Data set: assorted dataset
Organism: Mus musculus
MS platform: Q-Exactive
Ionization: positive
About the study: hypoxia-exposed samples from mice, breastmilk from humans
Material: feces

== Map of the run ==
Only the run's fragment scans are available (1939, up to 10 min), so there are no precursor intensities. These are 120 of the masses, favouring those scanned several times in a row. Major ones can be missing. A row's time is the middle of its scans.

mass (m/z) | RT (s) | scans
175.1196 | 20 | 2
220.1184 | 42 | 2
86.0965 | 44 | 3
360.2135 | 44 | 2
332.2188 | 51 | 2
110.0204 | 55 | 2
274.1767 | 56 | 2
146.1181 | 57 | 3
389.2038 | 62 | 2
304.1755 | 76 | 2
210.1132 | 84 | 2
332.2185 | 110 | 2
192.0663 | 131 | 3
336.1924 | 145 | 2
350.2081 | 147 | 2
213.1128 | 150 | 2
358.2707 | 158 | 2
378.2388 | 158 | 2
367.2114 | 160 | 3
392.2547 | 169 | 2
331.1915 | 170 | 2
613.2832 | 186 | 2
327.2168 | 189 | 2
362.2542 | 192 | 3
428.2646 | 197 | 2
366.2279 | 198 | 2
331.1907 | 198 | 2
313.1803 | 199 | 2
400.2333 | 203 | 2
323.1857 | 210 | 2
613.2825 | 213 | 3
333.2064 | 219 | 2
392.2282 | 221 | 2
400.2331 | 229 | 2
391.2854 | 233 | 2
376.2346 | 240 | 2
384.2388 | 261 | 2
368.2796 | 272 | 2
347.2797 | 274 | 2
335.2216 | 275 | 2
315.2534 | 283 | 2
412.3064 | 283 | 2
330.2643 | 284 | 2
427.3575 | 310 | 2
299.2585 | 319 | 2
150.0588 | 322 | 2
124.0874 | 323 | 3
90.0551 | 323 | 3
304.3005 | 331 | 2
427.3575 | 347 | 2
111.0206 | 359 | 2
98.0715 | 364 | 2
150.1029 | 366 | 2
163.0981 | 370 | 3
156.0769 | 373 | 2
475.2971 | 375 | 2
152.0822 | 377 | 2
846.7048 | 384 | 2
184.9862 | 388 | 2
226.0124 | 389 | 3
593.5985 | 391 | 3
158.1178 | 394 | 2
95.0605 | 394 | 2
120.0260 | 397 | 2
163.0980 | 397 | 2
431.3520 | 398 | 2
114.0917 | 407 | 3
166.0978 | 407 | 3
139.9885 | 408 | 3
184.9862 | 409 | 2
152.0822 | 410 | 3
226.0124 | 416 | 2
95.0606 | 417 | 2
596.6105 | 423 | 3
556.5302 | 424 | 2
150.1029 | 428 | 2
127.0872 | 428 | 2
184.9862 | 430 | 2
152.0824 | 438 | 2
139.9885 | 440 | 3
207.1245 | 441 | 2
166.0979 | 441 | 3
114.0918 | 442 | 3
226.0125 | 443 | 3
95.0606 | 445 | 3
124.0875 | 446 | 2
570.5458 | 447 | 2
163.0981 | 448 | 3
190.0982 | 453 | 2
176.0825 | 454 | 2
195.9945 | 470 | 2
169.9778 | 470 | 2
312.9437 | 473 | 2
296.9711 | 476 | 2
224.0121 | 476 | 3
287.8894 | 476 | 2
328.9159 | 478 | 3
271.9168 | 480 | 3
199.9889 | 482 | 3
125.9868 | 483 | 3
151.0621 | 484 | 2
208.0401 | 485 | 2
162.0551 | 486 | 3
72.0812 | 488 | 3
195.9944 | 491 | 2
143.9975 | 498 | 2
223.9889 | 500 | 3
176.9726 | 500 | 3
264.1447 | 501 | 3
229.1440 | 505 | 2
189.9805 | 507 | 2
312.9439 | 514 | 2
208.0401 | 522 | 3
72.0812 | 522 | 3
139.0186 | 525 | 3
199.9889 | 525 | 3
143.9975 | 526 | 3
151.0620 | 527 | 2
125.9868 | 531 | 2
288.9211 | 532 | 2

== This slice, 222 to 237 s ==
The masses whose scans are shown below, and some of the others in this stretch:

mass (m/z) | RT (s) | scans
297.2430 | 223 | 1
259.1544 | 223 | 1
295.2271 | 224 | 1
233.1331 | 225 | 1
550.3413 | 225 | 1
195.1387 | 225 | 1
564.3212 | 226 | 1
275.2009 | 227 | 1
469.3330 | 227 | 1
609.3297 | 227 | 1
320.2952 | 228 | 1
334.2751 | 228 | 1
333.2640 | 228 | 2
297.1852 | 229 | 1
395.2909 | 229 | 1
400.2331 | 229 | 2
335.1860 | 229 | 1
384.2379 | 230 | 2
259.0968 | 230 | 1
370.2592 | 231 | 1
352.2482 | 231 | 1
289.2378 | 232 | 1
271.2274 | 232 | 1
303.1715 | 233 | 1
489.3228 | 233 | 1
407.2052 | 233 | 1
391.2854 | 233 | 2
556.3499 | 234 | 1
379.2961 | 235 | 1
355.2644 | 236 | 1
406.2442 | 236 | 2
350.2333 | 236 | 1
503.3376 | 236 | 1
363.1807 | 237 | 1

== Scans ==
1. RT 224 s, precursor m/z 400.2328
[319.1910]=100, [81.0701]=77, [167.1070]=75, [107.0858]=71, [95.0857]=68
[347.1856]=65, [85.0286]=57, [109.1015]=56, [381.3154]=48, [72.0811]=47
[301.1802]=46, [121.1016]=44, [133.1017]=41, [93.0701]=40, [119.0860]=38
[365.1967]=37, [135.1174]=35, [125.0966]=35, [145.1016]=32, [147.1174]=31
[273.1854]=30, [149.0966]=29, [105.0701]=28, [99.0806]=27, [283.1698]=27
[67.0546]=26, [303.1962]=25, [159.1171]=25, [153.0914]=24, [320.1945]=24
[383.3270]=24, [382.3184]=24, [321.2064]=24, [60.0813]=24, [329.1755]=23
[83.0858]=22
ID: Composition C20H34NO7+; not identified further.
Peak formulas, by exact mass:
67.0546 C5H7+
81.0701 C6H9+
83.0858 C6H11+
85.0286 C4H5O2+
93.0701 C7H9+
95.0857 C7H11+
99.0806 C6H11O+
105.0701 C8H9+
107.0858 C8H11+
109.1015 C8H13+
119.0860 C9H11+
125.0966 C8H13O+
135.1174 C10H15+
145.1016 C11H13+
147.1174 C11H15+
149.0966 C10H13O+
153.0914 C9H13O2+
159.1171 C12H15+
167.1070 C10H15O2+
273.1854 C18H25O2+
283.1698 C19H23O2+
301.1802 C19H25O3+
303.1962 C19H27O3+
319.1910 C19H27O4+
321.2064 C19H29O4+
329.1755 C20H25O4+
347.1856 C20H27O5+
365.1967 C20H29O6+

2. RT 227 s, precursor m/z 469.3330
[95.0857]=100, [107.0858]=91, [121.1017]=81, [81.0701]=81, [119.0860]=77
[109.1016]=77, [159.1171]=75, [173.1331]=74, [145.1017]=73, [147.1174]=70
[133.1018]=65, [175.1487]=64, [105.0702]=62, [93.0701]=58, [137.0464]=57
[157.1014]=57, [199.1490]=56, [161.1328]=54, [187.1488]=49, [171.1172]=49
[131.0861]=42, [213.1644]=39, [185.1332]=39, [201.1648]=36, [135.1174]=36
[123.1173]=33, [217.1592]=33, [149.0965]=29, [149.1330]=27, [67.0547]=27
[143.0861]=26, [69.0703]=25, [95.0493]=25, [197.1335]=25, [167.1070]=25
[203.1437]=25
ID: By mass alone: 173.1331 C13H17+, 171.1172 C13H15+, 161.1328 C12H17+, 159.1171 C12H15+, 157.1014 C12H13+, 149.1330 C11H17+, 149.0965 C10H13O+, 147.1174 C11H15+, 145.1017 C11H13+, 143.0861 C11H11+, 137.0464 C5H5N4O+, 135.1174 C10H15+, 131.0861 C10H11+, 123.1173 C9H15+, 119.0860 C9H11+, 109.1016 C8H13+, 107.0858 C8H11+, 105.0702 C8H9+, 95.0857 C7H11+, 95.0493 C6H7O+, 93.0701 C7H9+, 81.0701 C6H9+, 69.0703 C5H9+, 67.0547 C5H7+.

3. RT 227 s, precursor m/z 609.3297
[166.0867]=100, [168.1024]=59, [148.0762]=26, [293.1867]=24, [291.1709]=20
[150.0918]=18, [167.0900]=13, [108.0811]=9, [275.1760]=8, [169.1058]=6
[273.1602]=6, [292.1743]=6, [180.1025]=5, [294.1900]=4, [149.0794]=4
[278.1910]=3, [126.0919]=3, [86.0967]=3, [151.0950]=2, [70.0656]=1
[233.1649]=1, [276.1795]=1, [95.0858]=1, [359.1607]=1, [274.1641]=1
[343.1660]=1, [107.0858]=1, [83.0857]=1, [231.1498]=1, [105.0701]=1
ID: Composition C33H45N4O7+; not identified further. Class: Tetrapyrroles and derivatives.
Peak formulas, by exact mass:
108.0811 C7H10N+
148.0762 C9H10NO+
150.0918 C9H12NO+
166.0867 C9H12NO2+
168.1024 C9H14NO2+
180.1025 C10H14NO2+
273.1602 C16H21N2O2+
275.1760 C16H23N2O2+
291.1709 C16H23N2O3+
293.1867 C16H25N2O3+

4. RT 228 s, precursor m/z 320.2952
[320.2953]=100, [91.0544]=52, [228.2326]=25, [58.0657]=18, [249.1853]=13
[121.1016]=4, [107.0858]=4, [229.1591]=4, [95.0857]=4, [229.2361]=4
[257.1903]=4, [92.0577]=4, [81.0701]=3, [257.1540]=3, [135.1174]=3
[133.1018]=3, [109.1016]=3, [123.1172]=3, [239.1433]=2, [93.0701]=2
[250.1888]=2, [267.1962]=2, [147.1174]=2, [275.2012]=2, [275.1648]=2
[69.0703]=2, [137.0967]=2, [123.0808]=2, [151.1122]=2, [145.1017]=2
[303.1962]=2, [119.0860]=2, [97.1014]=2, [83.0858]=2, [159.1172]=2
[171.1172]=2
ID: Ion C21H38NO+, likely [M]+ of C21H38NO; structure open. Class: Benzene and substituted derivatives.
Peak formulas, by exact mass:
58.0657 C3H8N+
69.0703 C5H9+
81.0701 C6H9+
91.0544 C7H7+
93.0701 C7H9+
95.0857 C7H11+
107.0858 C8H11+
109.1016 C8H13+
123.1172 C9H15+
135.1174 C10H15+
147.1174 C11H15+
228.2326 C14H30NO+
320.2953 precursor
Structure candidates for C21H38NO [M]+, most likely first:
benzyl-(12-hydroxydodecyl)-dimethylazanium, C[N+](C)(CCCCCCCCCCCCO)Cc1ccccc1 0.49
benzyl-(11-hydroxydodecyl)-dimethylazanium, CC(O)CCCCCCCCCC[N+](C)(C)Cc1ccccc1 0.08
benzyl-(2-hydroxydodecyl)-dimethylazanium, CCCCCCCCCCC(O)C[N+](C)(C)Cc1ccccc1 0.05
something else 0.38

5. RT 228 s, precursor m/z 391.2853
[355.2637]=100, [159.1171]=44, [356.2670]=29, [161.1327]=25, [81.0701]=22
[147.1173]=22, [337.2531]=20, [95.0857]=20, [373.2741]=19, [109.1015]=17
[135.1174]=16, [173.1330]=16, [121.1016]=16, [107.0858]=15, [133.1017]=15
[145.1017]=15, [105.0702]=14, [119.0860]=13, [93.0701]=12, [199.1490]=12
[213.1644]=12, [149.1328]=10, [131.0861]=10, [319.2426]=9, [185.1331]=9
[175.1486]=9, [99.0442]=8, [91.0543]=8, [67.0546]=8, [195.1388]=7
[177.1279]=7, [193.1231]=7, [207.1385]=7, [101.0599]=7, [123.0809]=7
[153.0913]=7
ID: Ion C24H39O4+, likely [M+H-H2O]+ of C24H40O5; structure open. Class: Steroids and steroid derivatives.
Peak formulas, by exact mass:
67.0546 C5H7+
81.0701 C6H9+
91.0543 C7H7+
93.0701 C7H9+
95.0857 C7H11+
99.0442 C5H7O2+
101.0599 C5H9O2+
105.0702 C8H9+
107.0858 C8H11+
109.1015 C8H13+
119.0860 C9H11+
123.0809 C8H11O+
131.0861 C10H11+
135.1174 C10H15+
145.1017 C11H13+
147.1173 C11H15+
149.1328 C11H17+
153.0913 C9H13O2+
159.1171 C12H15+
161.1327 C12H17+
173.1330 C13H17+
175.1486 C13H19+
177.1279 C12H17O+
185.1331 C14H17+
193.1231 C12H17O2+
195.1388 C12H19O2+
199.1490 C15H19+
207.1385 C13H19O2+
213.1644 C16H21+
319.2426 C24H31+
337.2531 C24H33O+
355.2637 C24H35O2+
373.2741 C24H37O3+
Structure candidates, most likely first:
3alpha,12alpha-Dihydroxy-5beta-chol-8-en-24-oic Acid, CC(CCC(=O)O)C1CCC2C3=C(CC(O)C21C)C1(C)CCC(O)CC1CC3 as [M+H]+ 0.16
cholic acid, CC(CCC(=O)O)C1CCC2C3C(O)CC4CC(O)CCC4(C)C3CC(O)C12C as [M+H-H2O]+ 0.10
avicholic acid, CC(CCC(=O)O)C1C(O)CC2C3C(O)CC4CC(O)CCC4(C)C3CCC21C as [M+H-H2O]+ 0.03
something else 0.71

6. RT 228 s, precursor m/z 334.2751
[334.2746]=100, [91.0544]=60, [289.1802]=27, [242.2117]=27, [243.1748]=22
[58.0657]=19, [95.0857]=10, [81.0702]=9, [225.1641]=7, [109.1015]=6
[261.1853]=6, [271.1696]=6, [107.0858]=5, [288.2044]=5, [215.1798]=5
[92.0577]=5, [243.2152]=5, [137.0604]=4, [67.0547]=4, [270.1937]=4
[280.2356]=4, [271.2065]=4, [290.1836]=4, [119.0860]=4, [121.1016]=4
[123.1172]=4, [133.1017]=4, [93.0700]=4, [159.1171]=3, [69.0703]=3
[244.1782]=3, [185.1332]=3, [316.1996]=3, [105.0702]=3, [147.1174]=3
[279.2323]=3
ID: Ion C21H36NO2+, likely [M]+ of C21H36NO2; structure open.
Peak formulas, by exact mass:
58.0657 C3H8N+
67.0547 C5H7+
69.0703 C5H9+
81.0702 C6H9+
91.0544 C7H7+
93.0700 C7H9+
95.0857 C7H11+
105.0702 C8H9+
107.0858 C8H11+
109.1015 C8H13+
119.0860 C9H11+
123.1172 C9H15+
137.0604 C8H9O2+
147.1174 C11H15+
159.1171 C12H15+
215.1798 C16H23+
242.2117 C14H28NO2+
261.1853 C17H25O2+
271.2065 C19H27O+
279.2323 C18H31O2+
334.2746 precursor
Structure candidates for C21H36NO2 [M]+, most likely first:
C[N+](C)(CCCCCCCCCCCC(=O)O)Cc1ccccc1 (in silico) 0.21
something else 0.79

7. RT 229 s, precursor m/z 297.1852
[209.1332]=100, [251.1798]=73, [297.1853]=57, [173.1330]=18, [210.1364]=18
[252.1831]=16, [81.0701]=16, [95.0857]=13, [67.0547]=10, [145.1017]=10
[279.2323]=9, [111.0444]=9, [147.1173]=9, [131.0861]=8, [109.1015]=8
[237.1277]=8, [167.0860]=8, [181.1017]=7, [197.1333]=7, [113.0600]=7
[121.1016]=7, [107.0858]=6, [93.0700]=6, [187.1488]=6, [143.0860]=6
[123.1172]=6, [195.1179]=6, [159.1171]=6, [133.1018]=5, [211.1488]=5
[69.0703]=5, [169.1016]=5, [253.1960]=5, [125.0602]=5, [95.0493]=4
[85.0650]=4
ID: Composition C20H25O2+; not identified further.
Peak formulas, by exact mass:
67.0547 C5H7+
69.0703 C5H9+
81.0701 C6H9+
93.0700 C7H9+
95.0857 C7H11+
107.0858 C8H11+
109.1015 C8H13+
111.0444 C6H7O2+
113.0600 C6H9O2+
123.1172 C9H15+
125.0602 C7H9O2+
131.0861 C10H11+
143.0860 C11H11+
145.1017 C11H13+
147.1173 C11H15+
159.1171 C12H15+
167.0860 C13H11+
169.1016 C13H13+
173.1330 C13H17+
181.1017 C14H13+
187.1488 C14H19+
195.1179 C15H15+
197.1333 C15H17+
209.1332 C16H17+
211.1488 C16H19+
237.1277 C17H17O+
251.1798 C19H23+
253.1960 C19H25+
297.1853 precursor

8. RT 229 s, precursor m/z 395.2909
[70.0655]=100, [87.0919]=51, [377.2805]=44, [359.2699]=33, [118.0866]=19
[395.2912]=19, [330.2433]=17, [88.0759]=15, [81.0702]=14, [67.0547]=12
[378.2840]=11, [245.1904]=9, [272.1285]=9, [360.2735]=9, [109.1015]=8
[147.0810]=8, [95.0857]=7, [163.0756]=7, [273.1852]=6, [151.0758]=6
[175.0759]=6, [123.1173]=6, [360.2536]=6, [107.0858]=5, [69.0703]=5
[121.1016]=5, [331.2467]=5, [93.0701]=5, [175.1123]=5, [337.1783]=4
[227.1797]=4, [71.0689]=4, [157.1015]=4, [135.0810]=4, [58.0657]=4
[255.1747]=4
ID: Ion C22H39N2O4+, likely [M+H]+ of C22H38N2O4; structure open.
Peak formulas, by exact mass:
58.0657 C3H8N+
67.0547 C5H7+
69.0703 C5H9+
70.0655 C4H8N+
81.0702 C6H9+
87.0919 C4H11N2+
88.0759 C4H10NO+
93.0701 C7H9+
95.0857 C7H11+
107.0858 C8H11+
109.1015 C8H13+
118.0866 C5H12NO2+
123.1173 C9H15+
135.0810 C9H11O+
147.0810 C10H11O+
151.0758 C9H11O2+
157.1015 C12H13+
163.0756 C10H11O2+
175.0759 C11H11O2+
175.1123 C12H15O+
245.1904 C17H25O+
330.2433 C21H32NO2+
359.2699 C22H35N2O2+
360.2536 C22H34NO3+
377.2805 C22H37N2O3+
395.2912 precursor

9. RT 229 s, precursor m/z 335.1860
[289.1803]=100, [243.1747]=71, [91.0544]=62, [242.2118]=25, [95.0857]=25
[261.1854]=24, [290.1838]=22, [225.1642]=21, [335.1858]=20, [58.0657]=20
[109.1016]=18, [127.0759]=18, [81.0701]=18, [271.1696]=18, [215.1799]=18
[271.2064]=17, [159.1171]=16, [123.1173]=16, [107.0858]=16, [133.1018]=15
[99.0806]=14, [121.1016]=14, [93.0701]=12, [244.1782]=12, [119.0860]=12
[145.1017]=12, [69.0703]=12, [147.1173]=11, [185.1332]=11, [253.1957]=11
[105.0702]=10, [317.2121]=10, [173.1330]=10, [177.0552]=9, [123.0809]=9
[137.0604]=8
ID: Composition C19H27O5+; not identified further.
Peak formulas, by exact mass:
69.0703 C5H9+
81.0701 C6H9+
91.0544 C7H7+
93.0701 C7H9+
95.0857 C7H11+
99.0806 C6H11O+
105.0702 C8H9+
107.0858 C8H11+
109.1016 C8H13+
119.0860 C9H11+
123.0809 C8H11O+
123.1173 C9H15+
127.0759 C7H11O2+
137.0604 C8H9O2+
145.1017 C11H13+
147.1173 C11H15+
159.1171 C12H15+
173.1330 C13H17+
177.0552 C10H9O3+
185.1332 C14H17+
215.1799 C16H23+
225.1642 C17H21+
243.1747 C17H23O+
261.1854 C17H25O2+
271.1696 C18H23O2+
289.1803 C18H25O3+
335.1858 precursor

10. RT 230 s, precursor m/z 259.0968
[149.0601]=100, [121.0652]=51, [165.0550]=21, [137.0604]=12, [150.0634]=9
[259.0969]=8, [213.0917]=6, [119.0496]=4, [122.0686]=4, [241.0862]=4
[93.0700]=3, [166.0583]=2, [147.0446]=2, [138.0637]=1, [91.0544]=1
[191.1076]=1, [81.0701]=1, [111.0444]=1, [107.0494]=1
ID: C15H14O4, seen as [M+H]+; assigned to O-Desmethylangolensin, CC(C(=O)c1ccc(O)cc1O)c1ccc(O)cc1. Class: Stilbenes.
Peak formulas, by exact mass:
119.0496 C8H7O+
121.0652 C8H9O+ from *C(C)c1ccc(O)cc1
137.0604 C8H9O2+
149.0601 C9H9O2+ from *C(=O)C(C)c1ccc(O)cc1
165.0550 C9H9O3+ from *C(C)C(=O)c1ccc(O)cc1O
213.0917 C14H13O2+
259.0969 precursor
Structure candidates for C15H14O4 [M+H]+, most likely first:
O-Desmethylangolensin, CC(C(=O)c1ccc(O)cc1O)c1ccc(O)cc1 0.97
something else 0.03

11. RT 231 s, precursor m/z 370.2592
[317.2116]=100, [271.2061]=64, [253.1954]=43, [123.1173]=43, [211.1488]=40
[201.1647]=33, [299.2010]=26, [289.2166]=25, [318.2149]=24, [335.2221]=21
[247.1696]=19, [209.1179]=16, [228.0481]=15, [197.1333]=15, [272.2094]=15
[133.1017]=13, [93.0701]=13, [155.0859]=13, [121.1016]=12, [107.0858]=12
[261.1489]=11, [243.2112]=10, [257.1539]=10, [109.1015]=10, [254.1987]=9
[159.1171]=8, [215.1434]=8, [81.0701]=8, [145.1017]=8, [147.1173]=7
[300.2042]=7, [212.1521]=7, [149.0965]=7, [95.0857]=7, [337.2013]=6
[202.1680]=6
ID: Ion C20H36NO5+, likely [M+NH4]+ of C20H32O5; structure open.
Peak formulas, by exact mass:
81.0701 C6H9+
93.0701 C7H9+
95.0857 C7H11+
107.0858 C8H11+
109.1015 C8H13+
123.1173 C9H15+
145.1017 C11H13+
147.1173 C11H15+
149.0965 C10H13O+
155.0859 C12H11+
159.1171 C12H15+
197.1333 C15H17+
201.1647 C15H21+
209.1179 C12H17O3+
243.2112 C18H27+
253.1954 C19H25+
257.1539 C17H21O2+
271.2061 C19H27O+
289.2166 C19H29O2+
299.2010 C20H27O2+
317.2116 C20H29O3+
335.2221 C20H31O4+

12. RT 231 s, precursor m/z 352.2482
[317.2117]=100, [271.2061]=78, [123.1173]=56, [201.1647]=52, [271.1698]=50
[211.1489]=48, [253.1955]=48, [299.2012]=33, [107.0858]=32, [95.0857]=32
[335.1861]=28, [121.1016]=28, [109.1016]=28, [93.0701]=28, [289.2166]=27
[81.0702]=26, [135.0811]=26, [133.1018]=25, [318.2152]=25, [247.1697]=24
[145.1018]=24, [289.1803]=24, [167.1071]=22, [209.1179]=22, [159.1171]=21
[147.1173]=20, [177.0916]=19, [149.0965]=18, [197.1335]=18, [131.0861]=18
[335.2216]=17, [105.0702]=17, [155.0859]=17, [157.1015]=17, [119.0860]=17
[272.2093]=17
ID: Ion C20H34NO4+, likely [M+NH4]+ of C20H30O4; structure open.
Peak formulas, by exact mass:
81.0702 C6H9+
93.0701 C7H9+
95.0857 C7H11+
105.0702 C8H9+
107.0858 C8H11+
109.1016 C8H13+
119.0860 C9H11+
123.1173 C9H15+
131.0861 C10H11+
135.0811 C9H11O+
145.1018 C11H13+
147.1173 C11H15+
149.0965 C10H13O+
155.0859 C12H11+
157.1015 C12H13+
159.1171 C12H15+
167.1071 C10H15O2+
177.0916 C11H13O2+
201.1647 C15H21+
209.1179 C12H17O3+
247.1697 C16H23O2+
253.1955 C19H25+
271.1698 C18H23O2+
271.2061 C19H27O+
289.1803 C18H25O3+
289.2166 C19H29O2+
299.2012 C20H27O2+
317.2117 C20H29O3+
335.2216 C20H31O4+

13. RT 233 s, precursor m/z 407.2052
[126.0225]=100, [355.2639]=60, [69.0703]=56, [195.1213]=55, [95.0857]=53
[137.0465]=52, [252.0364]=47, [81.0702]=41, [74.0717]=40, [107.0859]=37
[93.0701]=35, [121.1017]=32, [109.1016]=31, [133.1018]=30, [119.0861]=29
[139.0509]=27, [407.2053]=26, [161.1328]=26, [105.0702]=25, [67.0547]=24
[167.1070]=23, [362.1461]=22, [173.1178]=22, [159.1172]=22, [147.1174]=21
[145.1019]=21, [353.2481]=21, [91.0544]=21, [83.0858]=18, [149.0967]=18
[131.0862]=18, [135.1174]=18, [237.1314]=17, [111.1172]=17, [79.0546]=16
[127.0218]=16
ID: By mass alone: 173.1178 C9H17O3+, 161.1328 C12H17+, 159.1172 C12H15+, 149.0967 C10H13O+, 147.1174 C11H15+, 145.1019 C11H13+, 139.0509 C6H7N2O2+, 137.0465 C5H5N4O+, 135.1174 C10H15+, 131.0862 C10H11+, 119.0861 C9H11+, 111.1172 C8H15+, 109.1016 C8H13+, 107.0859 C8H11+, 105.0702 C8H9+, 95.0857 C7H11+, 93.0701 C7H9+, 91.0544 C7H7+, 83.0858 C6H11+, 81.0702 C6H9+, 79.0546 C6H7+, 74.0717 C2H8N3+, 69.0703 C5H9+, 67.0547 C5H7+.

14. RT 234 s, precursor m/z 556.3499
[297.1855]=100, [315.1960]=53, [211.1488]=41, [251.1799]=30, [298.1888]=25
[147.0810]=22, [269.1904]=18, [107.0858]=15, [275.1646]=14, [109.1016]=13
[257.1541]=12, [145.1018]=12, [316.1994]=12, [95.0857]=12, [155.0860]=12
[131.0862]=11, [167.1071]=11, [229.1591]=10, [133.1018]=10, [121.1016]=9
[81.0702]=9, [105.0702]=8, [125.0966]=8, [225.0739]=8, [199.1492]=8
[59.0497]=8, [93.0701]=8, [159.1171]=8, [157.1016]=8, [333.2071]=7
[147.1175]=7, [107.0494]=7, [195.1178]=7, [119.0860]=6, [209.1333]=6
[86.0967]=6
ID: Tentative composition C29H50NO9+.
Peak formulas, by exact mass:
59.0497 C3H7O+
81.0702 C6H9+
93.0701 C7H9+
95.0857 C7H11+
105.0702 C8H9+
107.0494 C7H7O+
107.0858 C8H11+
109.1016 C8H13+
119.0860 C9H11+
125.0966 C8H13O+
131.0862 C10H11+
145.1018 C11H13+
147.0810 C10H11O+
147.1175 C11H15+
155.0860 C12H11+
157.1016 C12H13+
159.1171 C12H15+
167.1071 C10H15O2+
195.1178 C15H15+
199.1492 C15H19+
209.1333 C16H17+
211.1488 C16H19+
229.1591 C16H21O+
251.1799 C19H23+
257.1541 C17H21O2+
269.1904 C19H25O+
275.1646 C17H23O3+
297.1855 C20H25O2+
333.2071 C20H29O4+

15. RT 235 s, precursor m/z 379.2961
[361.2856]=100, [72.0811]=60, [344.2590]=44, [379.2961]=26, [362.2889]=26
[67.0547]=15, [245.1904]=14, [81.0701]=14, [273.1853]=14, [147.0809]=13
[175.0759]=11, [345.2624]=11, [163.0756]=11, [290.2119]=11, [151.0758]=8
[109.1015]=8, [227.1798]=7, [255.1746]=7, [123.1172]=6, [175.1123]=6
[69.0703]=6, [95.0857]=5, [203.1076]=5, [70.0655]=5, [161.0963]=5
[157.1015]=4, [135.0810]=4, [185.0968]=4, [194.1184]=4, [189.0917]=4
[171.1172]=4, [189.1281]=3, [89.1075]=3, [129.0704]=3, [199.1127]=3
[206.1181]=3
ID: Ion C22H39N2O3+, likely [M+H]+ of C22H38N2O3; structure open.
Peak formulas, by exact mass:
67.0547 C5H7+
69.0703 C5H9+
70.0655 C4H8N+
72.0811 C4H10N+
81.0701 C6H9+
95.0857 C7H11+
109.1015 C8H13+
123.1172 C9H15+
135.0810 C9H11O+
147.0809 C10H11O+
151.0758 C9H11O2+
157.1015 C12H13+
161.0963 C11H13O+
163.0756 C10H11O2+
175.0759 C11H11O2+
175.1123 C12H15O+
185.0968 C13H13O+
189.0917 C12H13O2+
194.1184 C11H16NO2+
203.1076 C13H15O2+
245.1904 C17H25O+
290.2119 C18H28NO2+
344.2590 C22H34NO2+
361.2856 C22H37N2O2+
379.2961 precursor

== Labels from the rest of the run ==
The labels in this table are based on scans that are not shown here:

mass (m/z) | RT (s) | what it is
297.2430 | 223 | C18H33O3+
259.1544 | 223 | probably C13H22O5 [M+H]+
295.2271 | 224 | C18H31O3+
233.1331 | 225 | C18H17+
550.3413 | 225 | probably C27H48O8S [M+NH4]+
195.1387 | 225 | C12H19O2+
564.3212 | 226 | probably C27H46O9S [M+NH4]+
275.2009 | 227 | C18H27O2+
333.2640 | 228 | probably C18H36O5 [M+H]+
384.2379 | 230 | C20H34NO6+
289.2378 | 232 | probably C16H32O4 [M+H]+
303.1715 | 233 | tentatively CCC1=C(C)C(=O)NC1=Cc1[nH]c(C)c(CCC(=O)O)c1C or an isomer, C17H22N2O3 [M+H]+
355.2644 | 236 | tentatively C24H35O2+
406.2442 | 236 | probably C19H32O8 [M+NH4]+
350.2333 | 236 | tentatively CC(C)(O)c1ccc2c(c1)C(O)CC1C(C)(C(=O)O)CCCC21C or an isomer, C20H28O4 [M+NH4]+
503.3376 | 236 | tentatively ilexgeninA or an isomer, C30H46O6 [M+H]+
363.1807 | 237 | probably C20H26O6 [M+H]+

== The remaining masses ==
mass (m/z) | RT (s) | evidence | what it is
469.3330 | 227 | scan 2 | no label
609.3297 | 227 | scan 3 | C33H45N4O7+
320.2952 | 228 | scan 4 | probably C21H38NO [M]+
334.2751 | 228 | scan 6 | probably C21H36NO2 [M]+
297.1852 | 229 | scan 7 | C20H25O2+
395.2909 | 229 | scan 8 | probably C22H38N2O4 [M+H]+
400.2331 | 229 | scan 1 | C20H34NO7+
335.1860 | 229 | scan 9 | C19H27O5+
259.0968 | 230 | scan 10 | O-Desmethylangolensin, C15H14O4 [M+H]+
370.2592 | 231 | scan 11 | probably C20H32O5 [M+NH4]+
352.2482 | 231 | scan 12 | probably C20H30O4 [M+NH4]+
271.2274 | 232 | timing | probably [M+H-H2O]+ of the molecule that gives 289.2378 (C16H32O4)
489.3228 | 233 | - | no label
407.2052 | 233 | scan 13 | no label
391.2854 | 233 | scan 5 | probably C24H40O5 [M+H-H2O]+
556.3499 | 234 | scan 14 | tentatively C29H50NO9+
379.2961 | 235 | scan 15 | probably C22H38N2O3 [M+H]+

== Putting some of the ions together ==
- At 232 s, 2 masses probably come from one molecule, C16H32O4: 289.2378 [M+H]+ and 271.2274 [M+H-H2O]+.